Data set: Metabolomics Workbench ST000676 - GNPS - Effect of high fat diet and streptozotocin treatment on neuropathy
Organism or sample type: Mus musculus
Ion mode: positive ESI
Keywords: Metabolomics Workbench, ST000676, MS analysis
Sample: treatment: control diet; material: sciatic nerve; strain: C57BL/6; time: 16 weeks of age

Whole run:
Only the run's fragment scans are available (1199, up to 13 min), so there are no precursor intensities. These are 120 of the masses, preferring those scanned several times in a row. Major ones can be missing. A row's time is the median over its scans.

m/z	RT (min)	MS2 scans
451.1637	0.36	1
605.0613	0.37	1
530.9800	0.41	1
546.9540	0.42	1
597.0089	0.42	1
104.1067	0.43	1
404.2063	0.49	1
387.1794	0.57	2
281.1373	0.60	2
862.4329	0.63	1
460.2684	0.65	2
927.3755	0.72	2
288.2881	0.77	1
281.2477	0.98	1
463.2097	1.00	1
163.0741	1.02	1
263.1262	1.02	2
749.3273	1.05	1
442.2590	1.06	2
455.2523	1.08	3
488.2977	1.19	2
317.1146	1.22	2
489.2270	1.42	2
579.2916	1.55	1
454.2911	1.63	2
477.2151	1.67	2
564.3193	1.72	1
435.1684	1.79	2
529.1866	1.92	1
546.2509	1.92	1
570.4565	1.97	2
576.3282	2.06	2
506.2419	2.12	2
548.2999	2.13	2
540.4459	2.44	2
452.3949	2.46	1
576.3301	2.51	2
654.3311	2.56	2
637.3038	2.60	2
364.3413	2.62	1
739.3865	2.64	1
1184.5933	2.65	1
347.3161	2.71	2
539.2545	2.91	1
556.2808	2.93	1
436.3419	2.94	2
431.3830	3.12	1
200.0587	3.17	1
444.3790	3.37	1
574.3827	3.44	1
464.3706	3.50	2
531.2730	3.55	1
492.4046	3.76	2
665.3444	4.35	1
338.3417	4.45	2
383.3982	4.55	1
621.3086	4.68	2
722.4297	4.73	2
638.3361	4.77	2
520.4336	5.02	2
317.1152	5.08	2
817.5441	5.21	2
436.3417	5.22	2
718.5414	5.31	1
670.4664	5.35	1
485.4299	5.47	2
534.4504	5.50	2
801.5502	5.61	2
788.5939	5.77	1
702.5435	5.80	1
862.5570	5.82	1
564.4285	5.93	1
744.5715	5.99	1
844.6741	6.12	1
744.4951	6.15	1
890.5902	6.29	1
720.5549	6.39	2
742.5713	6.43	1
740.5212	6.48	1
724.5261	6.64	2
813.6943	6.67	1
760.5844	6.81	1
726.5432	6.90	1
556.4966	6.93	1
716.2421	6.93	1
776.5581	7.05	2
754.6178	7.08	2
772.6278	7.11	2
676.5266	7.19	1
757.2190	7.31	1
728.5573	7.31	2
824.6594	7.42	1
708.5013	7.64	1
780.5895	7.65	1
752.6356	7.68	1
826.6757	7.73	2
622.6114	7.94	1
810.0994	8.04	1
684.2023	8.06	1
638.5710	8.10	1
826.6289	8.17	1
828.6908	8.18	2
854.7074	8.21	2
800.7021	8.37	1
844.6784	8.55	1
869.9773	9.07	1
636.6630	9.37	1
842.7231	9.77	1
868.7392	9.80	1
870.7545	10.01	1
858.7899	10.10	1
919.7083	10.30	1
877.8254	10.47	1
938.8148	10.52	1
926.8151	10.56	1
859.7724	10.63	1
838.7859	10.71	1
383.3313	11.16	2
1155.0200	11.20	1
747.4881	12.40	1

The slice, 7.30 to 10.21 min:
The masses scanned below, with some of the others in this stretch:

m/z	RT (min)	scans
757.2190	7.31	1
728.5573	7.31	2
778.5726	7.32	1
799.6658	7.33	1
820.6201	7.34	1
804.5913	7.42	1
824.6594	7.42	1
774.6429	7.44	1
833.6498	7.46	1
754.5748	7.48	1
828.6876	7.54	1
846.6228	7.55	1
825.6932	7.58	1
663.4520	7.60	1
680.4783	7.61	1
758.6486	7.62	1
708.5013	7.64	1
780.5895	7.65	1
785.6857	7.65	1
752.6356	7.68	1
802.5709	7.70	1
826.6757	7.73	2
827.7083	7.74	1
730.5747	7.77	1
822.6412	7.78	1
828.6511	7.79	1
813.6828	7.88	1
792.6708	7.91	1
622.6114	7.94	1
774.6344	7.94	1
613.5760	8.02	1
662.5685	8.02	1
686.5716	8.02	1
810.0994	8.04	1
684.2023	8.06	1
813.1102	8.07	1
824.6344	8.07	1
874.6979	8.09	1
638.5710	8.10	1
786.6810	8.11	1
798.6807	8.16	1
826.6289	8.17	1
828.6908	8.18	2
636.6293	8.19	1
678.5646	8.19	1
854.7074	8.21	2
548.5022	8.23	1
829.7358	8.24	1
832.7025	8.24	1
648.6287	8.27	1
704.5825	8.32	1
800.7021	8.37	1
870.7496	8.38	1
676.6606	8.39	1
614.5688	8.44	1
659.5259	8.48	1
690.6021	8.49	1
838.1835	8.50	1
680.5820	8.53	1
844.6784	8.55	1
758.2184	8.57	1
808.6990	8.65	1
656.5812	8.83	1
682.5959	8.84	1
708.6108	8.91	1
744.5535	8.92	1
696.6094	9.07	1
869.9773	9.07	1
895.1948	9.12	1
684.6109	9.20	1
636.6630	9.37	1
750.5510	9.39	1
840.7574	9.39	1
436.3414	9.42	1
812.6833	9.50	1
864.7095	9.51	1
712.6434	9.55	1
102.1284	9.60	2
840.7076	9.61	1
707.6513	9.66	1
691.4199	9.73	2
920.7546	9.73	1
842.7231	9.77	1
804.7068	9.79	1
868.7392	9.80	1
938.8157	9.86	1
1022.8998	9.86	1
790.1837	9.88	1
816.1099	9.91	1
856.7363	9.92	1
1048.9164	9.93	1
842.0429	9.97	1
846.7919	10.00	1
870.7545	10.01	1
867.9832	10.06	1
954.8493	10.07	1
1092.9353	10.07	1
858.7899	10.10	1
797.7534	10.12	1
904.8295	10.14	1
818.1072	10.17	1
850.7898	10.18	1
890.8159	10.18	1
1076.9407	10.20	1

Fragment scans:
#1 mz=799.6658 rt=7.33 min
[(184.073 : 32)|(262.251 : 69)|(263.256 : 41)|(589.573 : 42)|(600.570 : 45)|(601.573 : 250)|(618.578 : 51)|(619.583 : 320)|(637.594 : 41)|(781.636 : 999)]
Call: Ion formula probably C46H92N2O6P+. This scan alone may not settle the call.
Fragment ions: 262.251: C18H32N+ | 589.573: C43H73+ | 600.570: C40H74NO2+ | 618.578: C40H76NO3+ | 619.583: C44H75O+ | 637.594: C44H77O2+ | 781.636: C46H88NO6P+•

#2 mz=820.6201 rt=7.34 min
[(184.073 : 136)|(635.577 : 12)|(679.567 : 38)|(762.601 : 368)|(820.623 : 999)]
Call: Ion formula probably C48H87NO7P+. This scan alone may not settle the call.

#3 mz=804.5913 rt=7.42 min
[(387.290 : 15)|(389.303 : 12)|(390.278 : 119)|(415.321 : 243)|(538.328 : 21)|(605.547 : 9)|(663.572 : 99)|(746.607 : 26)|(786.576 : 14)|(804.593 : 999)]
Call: A weak lead: PE O-42:7, C47H82NO7P, [M+H]+.
Fragment ions: 387.290: C25H39O3+ | 389.303: C25H41O3+ | 415.321: C27H43O3+ | 538.328: C29H49NO6P+ | 663.572: C45H75O3+ | 786.576: C47H81NO6P+ | 804.593: C47H83NO7P+ precursor

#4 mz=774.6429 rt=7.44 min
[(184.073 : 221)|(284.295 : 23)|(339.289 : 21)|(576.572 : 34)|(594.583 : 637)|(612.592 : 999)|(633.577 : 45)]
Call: Likely the lipid HexCer 38:0;O3 (C44H87NO9, [M+H]+).
Fragment ions: 594.583: C38H76NO3+ | 612.592: C38H78NO4+ | 633.577: C41H77O4+

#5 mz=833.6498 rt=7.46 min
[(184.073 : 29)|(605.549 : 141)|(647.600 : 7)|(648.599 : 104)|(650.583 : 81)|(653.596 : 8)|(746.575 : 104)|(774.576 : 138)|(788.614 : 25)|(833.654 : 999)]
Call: C47H91N2NaO6P+; most likely C47H91N2O6P as [M+Na]+. No structure assigned.
Fragment ions: 774.576: C44H82NNaO6P+ | 788.614: C45H86N2NaO5P+• | 833.654: C47H91N2NaO6P+ precursor

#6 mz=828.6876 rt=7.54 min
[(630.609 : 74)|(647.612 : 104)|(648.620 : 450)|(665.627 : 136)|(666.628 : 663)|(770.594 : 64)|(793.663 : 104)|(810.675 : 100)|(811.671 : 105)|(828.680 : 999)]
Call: Mass differences fit H2O to 810.675, C6H12O6 to 648.620.

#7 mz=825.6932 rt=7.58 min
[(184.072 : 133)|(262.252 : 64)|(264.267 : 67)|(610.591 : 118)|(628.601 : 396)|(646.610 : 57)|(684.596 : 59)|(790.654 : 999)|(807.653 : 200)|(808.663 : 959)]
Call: Ion formula probably C48H93N2O8+. This ion alone may not settle the call.
Fragment ions: 262.252: C18H32N+ | 264.267: C18H34N+ | 628.601: C42H78NO2+ | 646.610: C42H80NO3+ | 790.654: C48H88NO7+ | 807.653: C48H89NO8+• | 808.663: C48H90NO8+

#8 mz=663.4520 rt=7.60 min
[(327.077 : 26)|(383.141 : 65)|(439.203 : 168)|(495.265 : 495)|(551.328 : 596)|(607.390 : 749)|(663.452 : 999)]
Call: C42H63O4P, seen as [M+H]+. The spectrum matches Tris(2,4-di-tert-butylphenyl)phosphate, CC(C)(C)c1ccc(OP(=O)(Oc2ccc(C(C)(C)C)cc2C(C)(C)C)Oc2ccc(C(C)(C)C)cc2C(C)(C)C)c(C(C)(C)C)c1 (MSI level 2). A positional isomer or stereoisomer could give the same spectrum. Belongs to Organic phosphoric acids and derivatives.
Fragment ions: 383.141: C22H24O4P+ | 439.203: C26H32O4P+ | 495.265: C30H40O4P+ | 551.328: C34H48O4P+ | 607.390: C38H56O4P+ | 663.452: C42H64O4P+ precursor

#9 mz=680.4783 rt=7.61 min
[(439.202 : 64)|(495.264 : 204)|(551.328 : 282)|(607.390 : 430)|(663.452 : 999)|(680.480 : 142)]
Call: Comes out with scan 8, and together they fit one molecule, C42H63O4P, as [M+H]+ there and [M+NH4]+ here. [M+NH4]+ of C42H63O4P; best candidate, uncertain: Tris(2,4-di-tert-butylphenyl)phosphate, CC(C)(C)c1ccc(OP(=O)(Oc2ccc(C(C)(C)C)cc2C(C)(C)C)Oc2ccc(C(C)(C)C)cc2C(C)(C)C)c(C(C)(C)C)c1. Class: Organic phosphoric acids and derivatives.
Fragment ions: 439.202: C26H32O4P+ | 495.264: C30H40O4P+ | 551.328: C34H48O4P+ | 607.390: C38H56O4P+ | 663.452: C42H64O4P+ | 680.480: C42H67NO4P+ precursor
Possible structures for C42H63O4P [M+NH4]+ (probability): 61% Tris(2,4-di-tert-butylphenyl)phosphate, CC(C)(C)c1ccc(OP(=O)(Oc2ccc(C(C)(C)C)cc2C(C)(C)C)Oc2ccc(C(C)(C)C)cc2C(C)(C)C)c(C(C)(C)C)c1 | 4% tris(3,5-ditert-butylphenyl) phosphate, CC(C)(C)c1cc(OP(=O)(Oc2cc(C(C)(C)C)cc(C(C)(C)C)c2)Oc2cc(C(C)(C)C)cc(C(C)(C)C)c2)cc(C(C)(C)C)c1 | 35% other

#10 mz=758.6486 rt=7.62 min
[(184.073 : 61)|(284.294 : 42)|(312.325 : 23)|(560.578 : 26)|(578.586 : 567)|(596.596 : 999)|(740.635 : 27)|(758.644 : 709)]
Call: Likely the lipid HexCer 38:0;O2 (C44H87NO8, [M+H]+).
Fragment ions: 284.294: C18H38NO+ | 578.586: C38H76NO2+ | 596.596: C38H78NO3+ | 758.644: C44H88NO8+ precursor

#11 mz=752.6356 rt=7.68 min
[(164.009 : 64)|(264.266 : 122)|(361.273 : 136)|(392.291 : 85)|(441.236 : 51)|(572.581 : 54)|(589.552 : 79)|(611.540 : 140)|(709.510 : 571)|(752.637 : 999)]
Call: Ion formula probably C45H86NO7+. This ion alone may not settle the call.

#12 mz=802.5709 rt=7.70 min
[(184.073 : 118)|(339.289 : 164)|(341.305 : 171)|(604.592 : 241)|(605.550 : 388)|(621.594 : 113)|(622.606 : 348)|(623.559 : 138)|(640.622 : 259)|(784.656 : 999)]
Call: The ion is C45H82NNaO7P+. This ion alone may not settle the call.

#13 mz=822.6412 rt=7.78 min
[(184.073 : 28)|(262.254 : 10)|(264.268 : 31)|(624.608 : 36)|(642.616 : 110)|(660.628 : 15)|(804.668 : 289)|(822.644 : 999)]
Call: The ion is C46H89NNaO9+. This ion alone may not settle the call.

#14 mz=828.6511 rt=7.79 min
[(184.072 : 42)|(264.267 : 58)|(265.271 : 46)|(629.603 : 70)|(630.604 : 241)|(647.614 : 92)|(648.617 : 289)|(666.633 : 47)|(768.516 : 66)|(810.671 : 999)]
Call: Ion formula probably C47H91NO8P+. This scan alone may not settle the call.

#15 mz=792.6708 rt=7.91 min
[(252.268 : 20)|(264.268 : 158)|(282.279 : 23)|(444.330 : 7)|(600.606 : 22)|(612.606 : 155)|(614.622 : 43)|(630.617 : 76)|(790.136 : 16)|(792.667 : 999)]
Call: A weak lead: HexCer 42:2;O2, C48H91NO8, [M+H-H2O]+.
Fragment ions: 252.268: C17H34N+ | 264.268: C18H34N+ | 282.279: C18H36NO+ | 444.330: C24H46NO6+ | 600.606: C41H78NO+ | 612.606: C42H78NO+ | 614.622: C42H80NO+ | 630.617: C42H80NO2+ | 792.667: C48H90NO7+ precursor

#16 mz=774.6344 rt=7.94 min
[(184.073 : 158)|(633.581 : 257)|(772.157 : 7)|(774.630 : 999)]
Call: Likely the lipid PC O-36:1 (C44H88NO7P, [M+H]+).
Fragment ions: 184.073: C5H15NO4P+ | 633.581: C41H77O4+ | 774.630: C44H89NO7P+ precursor

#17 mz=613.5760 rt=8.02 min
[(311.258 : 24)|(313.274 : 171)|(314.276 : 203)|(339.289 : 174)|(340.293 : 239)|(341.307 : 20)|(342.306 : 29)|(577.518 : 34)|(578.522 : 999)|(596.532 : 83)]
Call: Candidate ion formulas, none certain: C38H77O5+, score 0.53. Top candidate: [M+H]+ of C38H76O5.

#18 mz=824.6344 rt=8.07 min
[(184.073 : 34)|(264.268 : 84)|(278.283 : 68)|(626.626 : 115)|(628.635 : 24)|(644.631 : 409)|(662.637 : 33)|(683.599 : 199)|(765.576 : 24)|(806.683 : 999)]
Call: Ion formula probably C46H91KNO8+. This ion alone may not settle the call.

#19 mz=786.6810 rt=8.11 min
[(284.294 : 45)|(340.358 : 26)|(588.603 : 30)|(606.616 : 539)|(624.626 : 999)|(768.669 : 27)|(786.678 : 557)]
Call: Tentative: HexCer 40:0;O2 (C46H91NO8, [M+H]+). Sum composition; the individual chains are not resolved. Belongs to hexosylceramide.
Fragment ions: 284.294: C18H38NO+ | 340.358: C22H46NO+ | 606.616: C40H80NO2+ | 624.626: C40H82NO3+ | 786.678: C46H92NO8+ precursor

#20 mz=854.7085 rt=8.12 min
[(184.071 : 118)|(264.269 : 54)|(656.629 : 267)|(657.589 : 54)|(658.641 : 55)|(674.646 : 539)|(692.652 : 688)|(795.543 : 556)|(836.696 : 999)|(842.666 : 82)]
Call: C50H96NO9+; most likely C50H95NO9 as [M+H]+. No structure assigned. Class: Sphingolipids. This scan alone may not settle the call.
Fragment ions: 264.269: C18H34N+ | 674.646: C44H84NO3+ | 692.652: C44H86NO4+ | 836.696: C50H94NO8+

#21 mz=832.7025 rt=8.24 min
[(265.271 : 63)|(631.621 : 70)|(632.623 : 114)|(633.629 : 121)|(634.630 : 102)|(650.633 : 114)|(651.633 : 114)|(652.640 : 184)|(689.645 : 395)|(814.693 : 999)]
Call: Mass differences fit H2O to 814.693, C6H12O6 to 652.640.

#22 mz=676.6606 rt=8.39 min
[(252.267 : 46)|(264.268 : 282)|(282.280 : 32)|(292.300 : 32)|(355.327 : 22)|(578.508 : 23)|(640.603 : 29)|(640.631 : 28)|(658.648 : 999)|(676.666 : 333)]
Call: A weak lead: Cer 44:2;O2, C44H85NO3, [M+H]+.
Fragment ions: 252.267: C17H34N+ | 264.268: C18H34N+ | 658.648: C44H84NO2+ | 676.666: C44H86NO3+ precursor

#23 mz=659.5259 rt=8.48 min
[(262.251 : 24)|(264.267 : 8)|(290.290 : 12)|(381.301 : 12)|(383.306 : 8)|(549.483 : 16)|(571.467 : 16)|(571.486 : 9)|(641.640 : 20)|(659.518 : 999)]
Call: Ion formula probably C39H72NaO6+. This ion alone may not settle the call.

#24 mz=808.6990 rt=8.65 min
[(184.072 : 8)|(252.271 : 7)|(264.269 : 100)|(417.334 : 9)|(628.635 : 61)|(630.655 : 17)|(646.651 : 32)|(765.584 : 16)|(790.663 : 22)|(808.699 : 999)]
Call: C49H94NO7+; most likely C49H95NO8 as [M+H-H2O]+. No structure assigned. Class: Sphingolipids.
Fragment ions: 264.269: C18H34N+ | 417.334: C27H45O3+ | 628.635: C43H82NO+ | 630.655: C43H84NO+ | 646.651: C43H84NO2+ | 790.663: C49H90O7+• | 808.699: C49H94NO7+ precursor

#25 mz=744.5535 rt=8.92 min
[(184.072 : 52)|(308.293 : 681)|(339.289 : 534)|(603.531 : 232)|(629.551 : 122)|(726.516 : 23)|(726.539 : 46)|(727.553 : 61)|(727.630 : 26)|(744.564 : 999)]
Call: Ion formula probably C41H79NO8P+. Class: Glycerophospholipids.
Fragment ions: 308.293: C20H38NO+ | 339.289: C21H39O3+ | 603.531: C39H71O4+ | 726.539: C41H77NO7P+

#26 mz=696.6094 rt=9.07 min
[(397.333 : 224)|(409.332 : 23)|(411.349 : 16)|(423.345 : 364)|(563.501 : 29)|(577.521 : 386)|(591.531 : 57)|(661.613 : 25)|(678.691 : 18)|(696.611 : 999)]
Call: The ion is C42H82NO6+. Class: Glycerolipids.
Fragment ions: 409.332: C25H45O4+ | 423.345: C26H47O4+ | 563.501: C36H67O4+ | 591.531: C38H71O4+ | 696.611: C42H82NO6+ precursor

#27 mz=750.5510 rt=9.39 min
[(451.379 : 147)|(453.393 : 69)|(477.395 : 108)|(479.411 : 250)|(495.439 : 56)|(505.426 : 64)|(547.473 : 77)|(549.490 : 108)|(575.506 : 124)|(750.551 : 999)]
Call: Mass differences fit C8H13NO5 to 547.473. Candidate ion formulas, none certain: C43H76NO9+, score 0.45.

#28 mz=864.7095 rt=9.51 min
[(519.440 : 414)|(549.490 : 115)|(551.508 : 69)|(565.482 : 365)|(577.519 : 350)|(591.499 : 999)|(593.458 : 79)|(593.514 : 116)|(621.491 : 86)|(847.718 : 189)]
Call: triacylglycerol; TG 52:8; C55H90O6; [M+NH4]+.
Fragment ions: 519.440: C33H59O4+ | 565.482: C35H65O5+ | 577.519: C37H69O4+ | 591.499: C37H67O5+ | 593.458: C39H61O4+ | 593.514: C37H69O5+

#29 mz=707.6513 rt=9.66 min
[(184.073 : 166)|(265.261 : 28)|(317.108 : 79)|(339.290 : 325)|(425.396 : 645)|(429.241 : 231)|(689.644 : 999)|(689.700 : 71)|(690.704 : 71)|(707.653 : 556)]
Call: Ion formula probably C45H87O5+.
Fragment ions: 339.290: C21H39O3+ | 425.396: C27H53O3+ | 689.644: C45H85O4+ | 707.653: C45H87O5+ precursor

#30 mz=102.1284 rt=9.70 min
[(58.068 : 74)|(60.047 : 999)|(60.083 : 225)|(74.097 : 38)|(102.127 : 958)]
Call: Ion formula probably C6H16N+.

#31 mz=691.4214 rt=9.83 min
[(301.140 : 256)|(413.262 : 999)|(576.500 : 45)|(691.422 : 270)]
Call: Ion formula probably C40H60NaO8+. This scan alone may not settle the call.

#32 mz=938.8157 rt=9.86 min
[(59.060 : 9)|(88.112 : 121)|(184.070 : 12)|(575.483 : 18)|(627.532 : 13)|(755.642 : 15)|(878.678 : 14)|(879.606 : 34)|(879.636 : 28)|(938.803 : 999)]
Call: The ion is C60H108NO6+. Class: Glycerolipids. This scan alone may not settle the call.
Fragment ions: 627.532: C41H71O4+ | 755.642: C48H85NO5+•

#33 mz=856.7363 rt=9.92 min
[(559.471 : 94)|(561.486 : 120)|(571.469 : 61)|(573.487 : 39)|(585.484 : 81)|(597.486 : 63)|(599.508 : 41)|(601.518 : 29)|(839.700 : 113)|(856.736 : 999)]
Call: The ion is C54H98NO6+. Class: Glycerolipids.
Fragment ions: 559.471: C36H63O4+ | 561.486: C36H65O4+ | 571.469: C37H63O4+ | 573.487: C37H65O4+ | 585.484: C38H65O4+ | 597.486: C39H65O4+ | 601.518: C39H69O4+ | 856.736: C54H98NO6+ precursor

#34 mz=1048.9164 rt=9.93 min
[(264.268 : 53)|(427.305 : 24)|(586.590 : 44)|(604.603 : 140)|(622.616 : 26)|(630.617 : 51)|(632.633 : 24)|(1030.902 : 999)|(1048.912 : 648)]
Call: Ion formula probably C64H122NO9+. Class: Sphingolipids.
Fragment ions: 264.268: C18H34N+ | 586.590: C40H76NO+ | 604.603: C40H78NO2+ | 630.617: C42H80NO2+ | 1030.902: C64H120NO8+ | 1048.912: C64H122NO9+ precursor

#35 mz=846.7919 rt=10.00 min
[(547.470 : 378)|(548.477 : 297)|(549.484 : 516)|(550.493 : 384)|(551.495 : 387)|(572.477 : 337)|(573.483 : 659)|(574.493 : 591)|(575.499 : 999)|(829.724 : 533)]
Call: Ion formula probably C54H104NO5+. This ion alone may not settle the call.
Fragment ions: 547.470: C35H63O4+ | 548.477: C35H64O4+• | 549.484: C35H65O4+ | 574.493: C37H66O4+• | 575.499: C37H67O4+

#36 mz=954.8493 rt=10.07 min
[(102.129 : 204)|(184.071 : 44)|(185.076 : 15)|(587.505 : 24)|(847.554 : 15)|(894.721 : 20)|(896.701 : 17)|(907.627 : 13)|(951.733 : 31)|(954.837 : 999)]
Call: Ion formula probably C61H112NO6+.
Fragment ions: 587.505: C38H67O4+ | 954.837: C61H112NO6+ precursor

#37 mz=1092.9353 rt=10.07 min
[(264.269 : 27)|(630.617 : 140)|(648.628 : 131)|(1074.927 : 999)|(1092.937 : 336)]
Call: C66H126NO10+; most likely C66H125NO10 as [M+H]+. No structure assigned. Class: Sphingolipids.
Fragment ions: 630.617: C42H80NO2+ | 648.628: C42H82NO3+ | 1074.927: C66H124NO9+ | 1092.937: C66H126NO10+ precursor
Possible structures for C66H125NO10 [M+H]+ (probability): 15% CCCCCCC=CCCCCCCCCCC(=O)OC1C(OCC(NC(=O)C(O)CCCCCCCCCCCCCCCCCCCCCC)C(O)C=CCCCCCCCCCCCCC)OC(CO)C(O)C1O | 85% other

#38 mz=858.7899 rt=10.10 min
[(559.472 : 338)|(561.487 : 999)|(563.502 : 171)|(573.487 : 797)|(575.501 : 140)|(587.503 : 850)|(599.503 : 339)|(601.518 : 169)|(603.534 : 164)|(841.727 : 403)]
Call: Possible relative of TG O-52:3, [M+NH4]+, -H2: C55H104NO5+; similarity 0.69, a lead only.

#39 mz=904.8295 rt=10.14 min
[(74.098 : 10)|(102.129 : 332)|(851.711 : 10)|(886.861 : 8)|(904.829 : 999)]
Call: Ion formula probably C57H110NO6+. This scan alone may not settle the call.

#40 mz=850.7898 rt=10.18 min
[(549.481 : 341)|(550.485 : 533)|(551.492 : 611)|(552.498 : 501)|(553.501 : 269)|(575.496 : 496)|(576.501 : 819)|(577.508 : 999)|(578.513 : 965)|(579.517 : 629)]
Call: Ion formula probably C53H104NO6+. This scan alone may not settle the call.
Fragment ions: 550.485: C34H64NO4+ | 552.498: C34H66NO4+ | 577.508: C36H67NO4+• | 578.513: C36H68NO4+

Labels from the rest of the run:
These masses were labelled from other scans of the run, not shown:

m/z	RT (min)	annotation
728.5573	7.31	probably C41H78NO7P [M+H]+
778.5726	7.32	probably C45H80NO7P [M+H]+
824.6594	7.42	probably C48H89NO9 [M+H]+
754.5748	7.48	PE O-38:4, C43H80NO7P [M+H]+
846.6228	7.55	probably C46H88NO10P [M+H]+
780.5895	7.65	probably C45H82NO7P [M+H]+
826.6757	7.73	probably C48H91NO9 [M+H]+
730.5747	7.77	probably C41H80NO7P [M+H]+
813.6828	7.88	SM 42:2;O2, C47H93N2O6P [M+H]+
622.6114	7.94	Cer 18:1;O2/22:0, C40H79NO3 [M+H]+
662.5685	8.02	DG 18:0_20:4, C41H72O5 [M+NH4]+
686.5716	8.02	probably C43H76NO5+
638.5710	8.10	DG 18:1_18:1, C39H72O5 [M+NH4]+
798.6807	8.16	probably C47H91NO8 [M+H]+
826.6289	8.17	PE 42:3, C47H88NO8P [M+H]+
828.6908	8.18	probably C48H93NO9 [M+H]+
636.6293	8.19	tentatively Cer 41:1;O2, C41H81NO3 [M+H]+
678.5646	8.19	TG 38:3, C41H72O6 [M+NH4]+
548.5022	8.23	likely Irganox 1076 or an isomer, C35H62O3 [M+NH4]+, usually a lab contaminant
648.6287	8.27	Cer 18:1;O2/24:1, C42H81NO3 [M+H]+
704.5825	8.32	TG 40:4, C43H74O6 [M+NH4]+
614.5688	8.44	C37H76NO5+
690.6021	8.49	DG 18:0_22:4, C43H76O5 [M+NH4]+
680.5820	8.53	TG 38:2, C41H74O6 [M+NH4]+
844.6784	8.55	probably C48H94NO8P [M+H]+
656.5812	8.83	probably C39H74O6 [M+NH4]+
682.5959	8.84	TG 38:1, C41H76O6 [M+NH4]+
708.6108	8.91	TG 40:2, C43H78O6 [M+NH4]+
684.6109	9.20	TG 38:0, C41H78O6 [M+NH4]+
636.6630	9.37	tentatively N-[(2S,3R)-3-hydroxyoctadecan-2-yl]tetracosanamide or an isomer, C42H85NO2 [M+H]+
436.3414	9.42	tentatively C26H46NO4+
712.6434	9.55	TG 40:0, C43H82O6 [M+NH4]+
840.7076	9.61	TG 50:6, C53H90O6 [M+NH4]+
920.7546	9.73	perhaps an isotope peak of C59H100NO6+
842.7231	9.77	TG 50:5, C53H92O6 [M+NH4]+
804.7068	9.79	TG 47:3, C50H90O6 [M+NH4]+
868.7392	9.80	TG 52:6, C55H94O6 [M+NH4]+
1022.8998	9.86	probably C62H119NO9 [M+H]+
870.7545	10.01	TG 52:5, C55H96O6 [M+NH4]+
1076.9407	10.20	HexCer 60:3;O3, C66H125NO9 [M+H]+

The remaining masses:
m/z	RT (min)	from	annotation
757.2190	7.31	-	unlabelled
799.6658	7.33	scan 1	tentatively C46H92N2O6P+
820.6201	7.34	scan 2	tentatively C48H87NO7P+
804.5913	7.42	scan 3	tentatively PE O-42:7, C47H82NO7P [M+H]+
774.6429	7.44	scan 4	likely HexCer 38:0;O3, C44H87NO9 [M+H]+
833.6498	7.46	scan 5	probably C47H91N2O6P [M+Na]+
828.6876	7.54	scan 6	unlabelled
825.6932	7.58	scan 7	tentatively C48H93N2O8+
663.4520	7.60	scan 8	putatively Tris(2,4-di-tert-butylphenyl)phosphate, C42H63O4P [M+H]+, usually a lab contaminant
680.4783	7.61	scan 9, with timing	probably [M+NH4]+ of the molecule that gives 663.4520 (putatively Tris(2,4-di-tert-butylphenyl)phosphate), usually a lab contaminant
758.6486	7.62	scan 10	likely HexCer 38:0;O2, C44H87NO8 [M+H]+
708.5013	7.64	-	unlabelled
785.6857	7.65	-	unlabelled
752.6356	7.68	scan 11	tentatively C45H86NO7+
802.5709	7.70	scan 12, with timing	probably [M+Na]+ of the molecule that gives 780.5895 (C45H82NO7P)
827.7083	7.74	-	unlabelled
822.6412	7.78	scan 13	probably C46H89NNaO9+
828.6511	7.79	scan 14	tentatively C47H91NO8P+
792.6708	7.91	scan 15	tentatively HexCer 42:2;O2, C48H91NO8 [M+H-H2O]+
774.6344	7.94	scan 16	likely PC O-36:1, C44H88NO7P [M+H]+
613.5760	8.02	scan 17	unlabelled
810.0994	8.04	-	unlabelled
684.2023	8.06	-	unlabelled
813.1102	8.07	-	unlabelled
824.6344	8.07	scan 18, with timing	probably [M+K]+ of the molecule that gives 786.6810 (tentatively HexCer 40:0;O2 or an isomer)
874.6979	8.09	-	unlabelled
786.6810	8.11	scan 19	tentatively HexCer 40:0;O2 or an isomer, C46H91NO8 [M+H]+
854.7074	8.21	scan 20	probably C50H95NO9 [M+H]+
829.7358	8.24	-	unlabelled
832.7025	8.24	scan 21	unlabelled
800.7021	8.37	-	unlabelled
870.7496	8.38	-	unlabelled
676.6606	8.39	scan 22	tentatively Cer 44:2;O2, C44H85NO3 [M+H]+
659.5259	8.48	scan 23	tentatively C39H72NaO6+
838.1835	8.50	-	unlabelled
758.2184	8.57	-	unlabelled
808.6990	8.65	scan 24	probably C49H95NO8 [M+H-H2O]+
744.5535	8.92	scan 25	tentatively C41H79NO8P+
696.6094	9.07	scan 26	C42H82NO6+
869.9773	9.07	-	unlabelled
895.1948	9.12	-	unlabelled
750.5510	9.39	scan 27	unlabelled
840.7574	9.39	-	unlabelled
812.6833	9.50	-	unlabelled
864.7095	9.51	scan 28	TG 52:8, C55H90O6 [M+NH4]+
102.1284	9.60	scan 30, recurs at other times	tentatively C6H16N+ (perhaps background, or a peak's tail)
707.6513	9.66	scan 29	tentatively C45H87O5+
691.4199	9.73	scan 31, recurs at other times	tentatively C40H60NaO8+ (perhaps background, or a peak's tail)
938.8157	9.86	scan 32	probably C60H108NO6+
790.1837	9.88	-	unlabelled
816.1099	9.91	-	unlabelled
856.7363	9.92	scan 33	C54H98NO6+
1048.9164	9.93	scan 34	tentatively C64H122NO9+
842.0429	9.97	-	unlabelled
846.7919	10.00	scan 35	tentatively C54H104NO5+
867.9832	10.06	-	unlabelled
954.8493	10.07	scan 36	tentatively C61H112NO6+
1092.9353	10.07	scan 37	probably C66H125NO10 [M+H]+
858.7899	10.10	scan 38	unlabelled
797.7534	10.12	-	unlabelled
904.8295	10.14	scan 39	tentatively C57H110NO6+
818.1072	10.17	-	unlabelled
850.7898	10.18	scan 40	tentatively C53H104NO6+
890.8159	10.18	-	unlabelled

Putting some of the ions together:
- At 7.60 min, 2 masses probably come from one molecule, putatively Tris(2,4-di-tert-butylphenyl)phosphate (C42H63O4P), usually a lab contaminant: 663.4520 [M+H]+ and 680.4783 [M+NH4]+.
- At 7.65 min, 2 masses probably come from one molecule, C45H82NO7P: 780.5895 [M+H]+ and 802.5709 [M+Na]+.
- At 8.11 min, 2 masses probably come from one molecule, tentatively HexCer 40:0;O2 or an isomer (C46H91NO8): 786.6810 [M+H]+ and 824.6344 [M+K]+.